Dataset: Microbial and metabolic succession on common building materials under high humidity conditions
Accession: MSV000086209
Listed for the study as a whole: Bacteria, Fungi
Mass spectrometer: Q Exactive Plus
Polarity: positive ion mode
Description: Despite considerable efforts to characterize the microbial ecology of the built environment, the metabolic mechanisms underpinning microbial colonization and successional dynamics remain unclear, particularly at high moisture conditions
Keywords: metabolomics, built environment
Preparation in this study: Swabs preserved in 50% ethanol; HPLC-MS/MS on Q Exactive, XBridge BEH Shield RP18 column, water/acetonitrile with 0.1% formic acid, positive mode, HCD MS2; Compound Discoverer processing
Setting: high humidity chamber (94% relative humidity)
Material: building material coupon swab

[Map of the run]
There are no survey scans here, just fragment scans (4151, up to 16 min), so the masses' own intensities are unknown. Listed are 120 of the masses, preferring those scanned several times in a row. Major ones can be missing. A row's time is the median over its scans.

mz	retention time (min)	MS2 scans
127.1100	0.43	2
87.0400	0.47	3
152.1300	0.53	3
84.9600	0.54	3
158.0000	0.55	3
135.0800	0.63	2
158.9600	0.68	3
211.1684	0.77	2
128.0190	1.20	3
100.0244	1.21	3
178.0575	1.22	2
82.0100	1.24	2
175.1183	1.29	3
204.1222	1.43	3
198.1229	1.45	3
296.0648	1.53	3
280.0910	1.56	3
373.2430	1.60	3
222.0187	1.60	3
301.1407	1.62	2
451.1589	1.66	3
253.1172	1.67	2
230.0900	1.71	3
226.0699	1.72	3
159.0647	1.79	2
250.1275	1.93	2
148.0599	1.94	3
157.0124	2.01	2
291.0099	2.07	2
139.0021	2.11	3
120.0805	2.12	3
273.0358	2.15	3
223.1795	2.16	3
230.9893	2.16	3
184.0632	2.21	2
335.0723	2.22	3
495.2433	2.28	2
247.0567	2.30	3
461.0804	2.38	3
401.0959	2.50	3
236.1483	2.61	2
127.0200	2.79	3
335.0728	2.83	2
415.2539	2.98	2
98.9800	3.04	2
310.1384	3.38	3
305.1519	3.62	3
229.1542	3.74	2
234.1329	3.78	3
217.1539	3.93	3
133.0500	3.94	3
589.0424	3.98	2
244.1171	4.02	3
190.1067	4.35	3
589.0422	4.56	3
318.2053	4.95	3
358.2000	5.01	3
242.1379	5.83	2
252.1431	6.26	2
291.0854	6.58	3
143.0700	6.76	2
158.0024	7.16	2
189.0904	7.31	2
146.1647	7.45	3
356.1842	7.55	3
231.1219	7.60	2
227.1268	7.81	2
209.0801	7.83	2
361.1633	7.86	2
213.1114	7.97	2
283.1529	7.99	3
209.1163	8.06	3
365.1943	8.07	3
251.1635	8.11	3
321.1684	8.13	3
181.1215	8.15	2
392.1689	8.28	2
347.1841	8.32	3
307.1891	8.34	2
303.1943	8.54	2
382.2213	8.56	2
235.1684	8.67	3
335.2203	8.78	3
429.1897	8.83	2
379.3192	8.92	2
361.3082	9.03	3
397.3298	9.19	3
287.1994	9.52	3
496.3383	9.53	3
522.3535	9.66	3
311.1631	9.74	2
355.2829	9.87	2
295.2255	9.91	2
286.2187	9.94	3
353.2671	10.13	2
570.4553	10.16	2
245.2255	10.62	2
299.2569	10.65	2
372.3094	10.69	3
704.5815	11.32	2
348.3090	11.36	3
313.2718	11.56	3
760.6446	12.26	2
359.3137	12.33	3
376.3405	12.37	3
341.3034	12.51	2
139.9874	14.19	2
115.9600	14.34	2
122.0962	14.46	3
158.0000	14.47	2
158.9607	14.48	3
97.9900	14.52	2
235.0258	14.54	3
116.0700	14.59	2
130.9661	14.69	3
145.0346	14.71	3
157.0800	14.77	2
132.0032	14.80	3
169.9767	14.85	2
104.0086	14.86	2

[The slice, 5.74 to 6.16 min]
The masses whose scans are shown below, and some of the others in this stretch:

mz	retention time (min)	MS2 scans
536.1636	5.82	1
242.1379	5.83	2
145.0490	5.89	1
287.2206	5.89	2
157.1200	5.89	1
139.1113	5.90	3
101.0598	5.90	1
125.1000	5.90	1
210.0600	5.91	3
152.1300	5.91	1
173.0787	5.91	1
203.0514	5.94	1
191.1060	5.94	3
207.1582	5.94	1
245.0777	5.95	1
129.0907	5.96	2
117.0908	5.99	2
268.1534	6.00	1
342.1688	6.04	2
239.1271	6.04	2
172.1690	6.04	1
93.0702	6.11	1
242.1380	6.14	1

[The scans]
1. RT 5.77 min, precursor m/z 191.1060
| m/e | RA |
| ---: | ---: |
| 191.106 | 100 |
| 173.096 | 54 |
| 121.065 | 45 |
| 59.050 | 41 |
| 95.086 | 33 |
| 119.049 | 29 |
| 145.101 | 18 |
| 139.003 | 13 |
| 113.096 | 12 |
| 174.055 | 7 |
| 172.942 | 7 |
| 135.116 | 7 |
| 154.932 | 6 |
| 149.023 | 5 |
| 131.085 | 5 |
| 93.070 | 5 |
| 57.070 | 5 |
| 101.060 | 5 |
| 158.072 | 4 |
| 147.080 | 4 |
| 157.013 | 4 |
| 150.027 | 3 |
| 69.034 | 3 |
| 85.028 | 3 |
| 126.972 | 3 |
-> Assigned product ions: 173.096 C12H13O+, 121.065 C8H9O+. Ion formula C12H15O2+; adduct and structure open. Confidence 0.99.

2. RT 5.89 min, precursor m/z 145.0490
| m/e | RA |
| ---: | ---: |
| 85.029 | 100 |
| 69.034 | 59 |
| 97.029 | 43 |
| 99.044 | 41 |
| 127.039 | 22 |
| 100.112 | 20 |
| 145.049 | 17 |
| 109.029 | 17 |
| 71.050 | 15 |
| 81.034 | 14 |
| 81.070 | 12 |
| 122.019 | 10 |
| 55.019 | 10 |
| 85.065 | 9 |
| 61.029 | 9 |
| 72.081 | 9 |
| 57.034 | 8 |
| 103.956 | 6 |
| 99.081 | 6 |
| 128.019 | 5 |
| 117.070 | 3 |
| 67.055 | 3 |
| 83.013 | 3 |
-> Fragment formulas: 127.039 C6H7O3+, 109.029 C6H5O2+, 99.044 C5H7O2+, 97.029 C5H5O2+, 85.029 C4H5O2+, 69.034 C4H5O+. Ion formula C6H9O4+; adduct and structure open. Confidence 1.00.

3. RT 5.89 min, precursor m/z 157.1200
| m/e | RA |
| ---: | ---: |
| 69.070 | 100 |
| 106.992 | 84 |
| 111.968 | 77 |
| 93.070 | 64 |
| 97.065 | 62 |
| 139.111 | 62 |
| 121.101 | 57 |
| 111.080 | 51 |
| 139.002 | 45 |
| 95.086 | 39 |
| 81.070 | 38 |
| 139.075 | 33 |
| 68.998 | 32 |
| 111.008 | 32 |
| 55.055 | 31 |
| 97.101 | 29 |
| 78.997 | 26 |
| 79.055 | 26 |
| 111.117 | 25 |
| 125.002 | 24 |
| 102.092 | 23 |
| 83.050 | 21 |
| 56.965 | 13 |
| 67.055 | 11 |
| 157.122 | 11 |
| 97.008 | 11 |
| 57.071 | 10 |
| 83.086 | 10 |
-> Fragment formulas: 139.111 C9H15O+, 97.065 C6H9O+, 93.070 C7H9+, 69.070 C5H9+. Ion formula C9H17O2+; adduct and structure open. Confidence 0.92.

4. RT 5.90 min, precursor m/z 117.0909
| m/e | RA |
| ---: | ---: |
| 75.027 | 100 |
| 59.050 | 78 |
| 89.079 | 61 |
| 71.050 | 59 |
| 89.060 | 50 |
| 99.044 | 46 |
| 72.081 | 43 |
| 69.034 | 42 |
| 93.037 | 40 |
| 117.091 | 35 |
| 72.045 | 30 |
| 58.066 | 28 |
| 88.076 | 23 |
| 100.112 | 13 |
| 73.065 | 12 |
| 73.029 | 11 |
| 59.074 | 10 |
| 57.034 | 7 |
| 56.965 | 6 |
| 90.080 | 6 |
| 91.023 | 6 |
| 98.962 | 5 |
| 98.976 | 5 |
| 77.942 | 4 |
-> Losses from the precursor: C2H4 to 89.060, C2H6O to 71.050. Assigned ions: 89.060 C4H9O2+, 73.065 C4H9O+, 73.029 C3H5O2+, 71.050 C4H7O+, 69.034 C4H5O+, 59.050 C3H7O+. Ion formula C6H13O2+; adduct and structure open. Some main peaks are unassigned, so the spectrum may be mixed.

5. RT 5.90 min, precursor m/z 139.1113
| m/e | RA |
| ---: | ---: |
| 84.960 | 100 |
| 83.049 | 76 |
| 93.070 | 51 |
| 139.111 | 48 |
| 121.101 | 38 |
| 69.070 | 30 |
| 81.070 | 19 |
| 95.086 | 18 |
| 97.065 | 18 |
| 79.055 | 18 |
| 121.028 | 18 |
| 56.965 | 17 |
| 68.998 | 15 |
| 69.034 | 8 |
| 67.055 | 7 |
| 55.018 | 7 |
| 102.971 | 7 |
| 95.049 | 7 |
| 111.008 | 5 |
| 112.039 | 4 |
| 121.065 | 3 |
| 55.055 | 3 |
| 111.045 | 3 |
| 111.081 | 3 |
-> Losses from the precursor: H2O to 121.101, C3H6 to 97.065, C2H6O to 93.070, C4H8 to 83.049. Ion formula C9H15O+; adduct and structure open. Confidence 1.00.
Possible structures for C9H14O [M+H]+ (probability): 0.14 Trans,cis-2,6-Nonadienal, CCC=CCCC=CC=O; 0.05 7-methyloct-6-en-1-yn-3-ol, C#CC(O)CCC=C(C)C; 0.05 CC(C)C1C=CC(=O)CC1; 0.76 something else

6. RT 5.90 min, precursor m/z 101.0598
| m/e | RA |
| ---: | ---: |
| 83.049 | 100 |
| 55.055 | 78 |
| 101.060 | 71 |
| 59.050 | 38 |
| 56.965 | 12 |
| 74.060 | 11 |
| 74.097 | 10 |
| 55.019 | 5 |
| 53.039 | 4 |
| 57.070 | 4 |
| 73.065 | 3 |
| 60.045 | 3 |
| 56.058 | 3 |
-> Assigned ions: 83.049 C5H7O+, 55.055 C4H7+. C5H9O2+; most likely C5H8O2 as [M+H]+. No structure assigned. Confidence 0.99.
Possible structures for C5H8O2 [M+H]+ (probability): 0.19 Acetylacetone, CC(=O)CC(C)=O; 0.10 4-Oxopentanal, CC(=O)CCC=O; 0.09 Glutaraldehyde, O=CCCCC=O; 0.62 something else

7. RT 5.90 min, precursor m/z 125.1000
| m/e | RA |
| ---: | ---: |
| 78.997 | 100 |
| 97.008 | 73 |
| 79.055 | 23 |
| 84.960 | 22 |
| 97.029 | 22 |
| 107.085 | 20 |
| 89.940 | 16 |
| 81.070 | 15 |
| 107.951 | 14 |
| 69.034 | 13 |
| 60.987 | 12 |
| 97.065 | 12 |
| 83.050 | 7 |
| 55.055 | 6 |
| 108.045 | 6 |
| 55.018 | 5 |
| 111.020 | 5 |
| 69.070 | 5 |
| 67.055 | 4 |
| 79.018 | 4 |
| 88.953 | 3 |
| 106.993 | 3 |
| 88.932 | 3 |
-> Not annotated.

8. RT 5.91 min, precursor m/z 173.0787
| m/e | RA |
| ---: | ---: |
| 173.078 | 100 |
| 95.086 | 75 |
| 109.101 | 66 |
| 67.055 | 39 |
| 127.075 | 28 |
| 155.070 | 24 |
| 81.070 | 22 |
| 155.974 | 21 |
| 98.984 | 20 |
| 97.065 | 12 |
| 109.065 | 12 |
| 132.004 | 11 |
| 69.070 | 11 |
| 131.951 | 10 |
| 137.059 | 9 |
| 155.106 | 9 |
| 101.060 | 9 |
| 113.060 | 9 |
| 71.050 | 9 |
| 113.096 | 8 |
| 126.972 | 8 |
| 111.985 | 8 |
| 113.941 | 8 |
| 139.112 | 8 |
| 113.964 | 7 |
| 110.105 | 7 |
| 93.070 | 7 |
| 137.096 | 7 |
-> Ion formula probably C6H14NaO4+. The call may need more than this one scan.

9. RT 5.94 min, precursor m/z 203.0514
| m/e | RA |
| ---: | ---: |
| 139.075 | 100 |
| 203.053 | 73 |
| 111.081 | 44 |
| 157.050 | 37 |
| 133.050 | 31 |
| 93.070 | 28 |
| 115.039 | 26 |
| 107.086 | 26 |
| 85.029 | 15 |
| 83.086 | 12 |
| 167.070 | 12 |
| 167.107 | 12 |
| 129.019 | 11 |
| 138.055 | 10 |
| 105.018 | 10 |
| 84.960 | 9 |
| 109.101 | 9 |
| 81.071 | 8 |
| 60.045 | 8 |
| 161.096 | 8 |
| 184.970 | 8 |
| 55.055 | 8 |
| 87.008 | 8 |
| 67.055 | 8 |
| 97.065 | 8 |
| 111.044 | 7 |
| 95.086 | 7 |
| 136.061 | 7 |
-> Ion formula probably C6H12NaO6+. The call may need more than this one scan.

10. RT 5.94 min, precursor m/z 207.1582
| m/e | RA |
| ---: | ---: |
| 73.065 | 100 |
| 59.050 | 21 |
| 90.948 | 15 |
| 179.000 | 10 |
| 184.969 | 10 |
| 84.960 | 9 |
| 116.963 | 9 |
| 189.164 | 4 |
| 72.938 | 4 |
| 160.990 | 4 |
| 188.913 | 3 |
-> Fragment formulas: 73.065 C4H9O+, 59.050 C3H7O+. C10H23O4+; most likely C10H22O4 as [M+H]+. No structure assigned. Confidence 0.95. Class: Organooxygen compounds.
Possible structures for C10H22O4 [M+H]+ (probability): 0.42 COCC(C)OCC(C)OCC(C)O; 0.08 2-[2-(2-methoxypropoxy)propoxy]propan-1-ol, COC(C)COC(C)COC(C)CO; 0.04 1-[2-(2-methoxypropoxy)propoxy]propan-2-ol, COC(C)COC(C)COCC(C)O; 0.03 1-[2-(1-methoxypropan-2-yloxy)propoxy]propan-2-ol, COCC(C)OC(C)COCC(C)O; 0.03 1-[1-(2-methoxypropoxy)propan-2-yloxy]propan-2-ol, COC(C)COCC(C)OCC(C)O; 0.40 something else

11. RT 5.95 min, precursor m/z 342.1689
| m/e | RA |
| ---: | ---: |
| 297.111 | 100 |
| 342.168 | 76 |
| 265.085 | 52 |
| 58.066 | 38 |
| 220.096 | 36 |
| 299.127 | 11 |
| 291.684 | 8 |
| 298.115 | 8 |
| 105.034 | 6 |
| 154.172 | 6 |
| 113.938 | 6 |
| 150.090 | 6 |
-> Assigned ions: 299.127 C18H19O4+, 297.111 C18H17O4+, 265.085 C17H13O3+, 220.096 C12H14NO3+, 105.034 C7H5O+, 58.066 C3H8N+. Ion formula C20H24NO4+; adduct and structure open. Confidence 1.00. Class: Aporphines.

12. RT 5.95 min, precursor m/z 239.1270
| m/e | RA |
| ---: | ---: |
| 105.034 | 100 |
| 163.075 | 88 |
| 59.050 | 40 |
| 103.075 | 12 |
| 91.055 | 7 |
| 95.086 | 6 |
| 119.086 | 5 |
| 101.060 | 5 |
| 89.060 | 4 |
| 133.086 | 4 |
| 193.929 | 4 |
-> C13H19O4+; most likely C13H18O4 as [M+H]+. No structure assigned. Confidence 0.99.
Possible structures for C13H18O4 [M+H]+ (probability): 0.14 2-[2-(2-methoxyethoxy)ethoxy]-1-phenylethanone, COCCOCCOCC(=O)c1ccccc1; 0.09 1-(2-hydroxypropoxy)propan-2-yl benzoate, CC(O)COCC(C)OC(=O)c1ccccc1; 0.77 something else

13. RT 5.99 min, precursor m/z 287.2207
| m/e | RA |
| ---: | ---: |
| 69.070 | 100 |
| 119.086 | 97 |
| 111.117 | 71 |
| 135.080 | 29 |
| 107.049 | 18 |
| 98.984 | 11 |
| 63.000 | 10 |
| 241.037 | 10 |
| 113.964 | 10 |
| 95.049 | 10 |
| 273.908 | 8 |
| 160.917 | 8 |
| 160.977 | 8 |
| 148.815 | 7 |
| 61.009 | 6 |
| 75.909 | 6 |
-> Peaks explained: 135.080 C9H11O+, 119.086 C9H11+, 111.117 C8H15+, 69.070 C5H9+. Likely 2,2,4-Trimethyl-1,3-pentadienol diisobutyrate, CC(C)C(=O)OCC(C)(C)C(OC(=O)C(C)C)C(C)C (C16H30O4, [M+H]+). Confidence 0.79.
Possible structures for C16H30O4 [M+H]+ (probability): 0.79 2,2,4-Trimethyl-1,3-pentadienol diisobutyrate, CC(C)C(=O)OCC(C)(C)C(OC(=O)C(C)C)C(C)C; 0.21 something else

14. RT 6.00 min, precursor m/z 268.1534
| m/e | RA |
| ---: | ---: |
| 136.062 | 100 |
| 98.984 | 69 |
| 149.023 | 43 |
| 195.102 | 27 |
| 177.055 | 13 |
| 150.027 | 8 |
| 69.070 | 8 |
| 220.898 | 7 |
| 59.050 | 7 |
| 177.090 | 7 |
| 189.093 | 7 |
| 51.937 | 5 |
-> Ion formula probably C14H22NO4+. This scan alone may not settle the call.

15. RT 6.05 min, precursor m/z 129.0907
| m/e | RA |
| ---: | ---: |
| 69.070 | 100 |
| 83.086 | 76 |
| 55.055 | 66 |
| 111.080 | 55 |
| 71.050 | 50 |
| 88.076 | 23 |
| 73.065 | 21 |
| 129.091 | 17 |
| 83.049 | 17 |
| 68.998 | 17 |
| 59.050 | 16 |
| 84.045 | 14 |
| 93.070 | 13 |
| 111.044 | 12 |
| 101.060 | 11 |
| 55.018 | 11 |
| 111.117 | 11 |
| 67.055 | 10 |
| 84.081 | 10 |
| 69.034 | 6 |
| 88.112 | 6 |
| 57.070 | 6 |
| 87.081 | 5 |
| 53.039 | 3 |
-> C7H13O2+; most likely C7H12O2 as [M+H]+. No structure assigned. Confidence 0.92.

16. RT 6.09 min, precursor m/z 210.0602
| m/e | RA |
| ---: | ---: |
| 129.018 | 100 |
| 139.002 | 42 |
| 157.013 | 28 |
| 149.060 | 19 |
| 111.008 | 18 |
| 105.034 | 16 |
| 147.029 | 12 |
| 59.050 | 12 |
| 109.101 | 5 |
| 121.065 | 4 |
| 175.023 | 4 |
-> Fragment formulas: 157.013 C6H5O5+, 129.018 C5H5O4+, 111.008 C5H3O3+. Likely Citric acid, O=C(O)CC(O)(CC(=O)O)C(=O)O (C6H8O7, [M+NH4]+). Confidence 0.83.
Possible structures for C6H8O7 [M+NH4]+ (probability): 0.83 Citric acid, O=C(O)CC(O)(CC(=O)O)C(=O)O; 0.17 something else

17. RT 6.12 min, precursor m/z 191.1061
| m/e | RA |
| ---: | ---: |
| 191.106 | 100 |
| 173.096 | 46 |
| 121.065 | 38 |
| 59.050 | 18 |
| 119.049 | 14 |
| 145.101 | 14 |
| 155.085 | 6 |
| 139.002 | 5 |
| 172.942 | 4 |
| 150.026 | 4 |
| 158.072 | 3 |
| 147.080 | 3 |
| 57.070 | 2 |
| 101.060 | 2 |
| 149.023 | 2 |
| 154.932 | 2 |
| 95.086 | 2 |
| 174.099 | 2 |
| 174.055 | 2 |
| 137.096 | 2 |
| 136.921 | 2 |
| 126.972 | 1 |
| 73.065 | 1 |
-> Fragment formulas: 173.096 C12H13O+, 121.065 C8H9O+, 119.049 C8H7O+, 59.050 C3H7O+. Ion formula C12H15O2+; adduct and structure open. Confidence 0.99.

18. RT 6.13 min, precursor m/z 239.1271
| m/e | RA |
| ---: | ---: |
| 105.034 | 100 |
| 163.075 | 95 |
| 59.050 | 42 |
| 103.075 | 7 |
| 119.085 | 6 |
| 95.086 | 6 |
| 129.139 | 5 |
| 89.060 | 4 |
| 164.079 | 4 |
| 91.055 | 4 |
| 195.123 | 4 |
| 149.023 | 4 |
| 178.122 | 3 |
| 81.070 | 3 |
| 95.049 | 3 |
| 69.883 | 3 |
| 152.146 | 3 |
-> Fragment formulas: 163.075 C10H11O2+, 119.085 C9H11+, 105.034 C7H5O+, 103.075 C5H11O2+, 95.086 C7H11+, 59.050 C3H7O+. C13H19O4+; most likely C13H18O4 as [M+H]+. No structure assigned. Confidence 0.99.
Possible structures for C13H18O4 [M+H]+ (probability): 0.14 2-[2-(2-methoxyethoxy)ethoxy]-1-phenylethanone, COCCOCCOCC(=O)c1ccccc1; 0.09 1-(2-hydroxypropoxy)propan-2-yl benzoate, CC(O)COCC(C)OC(=O)c1ccccc1; 0.77 something else

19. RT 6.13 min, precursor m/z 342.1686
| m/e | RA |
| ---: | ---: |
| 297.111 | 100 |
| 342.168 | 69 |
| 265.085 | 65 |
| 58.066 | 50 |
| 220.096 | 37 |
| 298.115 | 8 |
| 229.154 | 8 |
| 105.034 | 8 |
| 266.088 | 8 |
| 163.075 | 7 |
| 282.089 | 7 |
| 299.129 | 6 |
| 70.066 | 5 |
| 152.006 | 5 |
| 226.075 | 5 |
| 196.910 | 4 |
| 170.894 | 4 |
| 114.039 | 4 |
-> Losses from the precursor: C2H7N to 297.111. Fragments: 297.111 C18H17O4+, 265.085 C17H13O3+, 220.096 C12H14NO3+, 58.066 C3H8N+. Ion formula C20H24NO4+; adduct and structure open. Confidence 1.00.

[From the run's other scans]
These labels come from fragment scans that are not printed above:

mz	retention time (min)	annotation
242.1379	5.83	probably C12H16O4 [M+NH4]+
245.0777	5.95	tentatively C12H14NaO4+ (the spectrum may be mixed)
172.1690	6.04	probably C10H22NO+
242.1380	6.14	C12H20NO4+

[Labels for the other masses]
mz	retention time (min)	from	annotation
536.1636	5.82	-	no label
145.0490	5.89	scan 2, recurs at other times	C6H9O4+ (perhaps background, or a peak's tail)
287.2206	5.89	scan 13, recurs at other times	likely 2,2,4-Trimethyl-1,3-pentadienol diisobutyrate, C16H30O4 [M+H]+, usually a lab contaminant (perhaps background, or a peak's tail)
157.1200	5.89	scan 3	C9H17O2+
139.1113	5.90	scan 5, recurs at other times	C9H15O+ (perhaps background, or a peak's tail)
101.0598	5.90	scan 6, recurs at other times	probably C5H8O2 [M+H]+ (perhaps background, or a peak's tail)
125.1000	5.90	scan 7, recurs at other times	no label (perhaps background, or a peak's tail)
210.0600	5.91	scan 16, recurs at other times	likely Citric acid, C6H8O7 [M+NH4]+ (perhaps background, or a peak's tail)
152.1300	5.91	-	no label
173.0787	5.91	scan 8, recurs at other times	tentatively C6H14NaO4+ (perhaps background, or a peak's tail)
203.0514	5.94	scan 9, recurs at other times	tentatively C6H12NaO6+ (perhaps background, or a peak's tail)
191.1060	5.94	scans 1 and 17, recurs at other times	C12H15O2+ (perhaps background, or a peak's tail)
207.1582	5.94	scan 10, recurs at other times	probably C10H22O4 [M+H]+ (perhaps background, or a peak's tail)
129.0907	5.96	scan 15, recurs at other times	probably C7H12O2 [M+H]+ (perhaps background, or a peak's tail)
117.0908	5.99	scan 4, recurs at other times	probably C6H13O2+ (the spectrum may be mixed) (perhaps background, or a peak's tail)
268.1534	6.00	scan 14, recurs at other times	tentatively C14H22NO4+ (perhaps background, or a peak's tail)
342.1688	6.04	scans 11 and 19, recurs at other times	C20H24NO4+ (perhaps background, or a peak's tail)
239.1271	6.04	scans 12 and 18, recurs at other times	probably C13H18O4 [M+H]+ (perhaps background, or a peak's tail)
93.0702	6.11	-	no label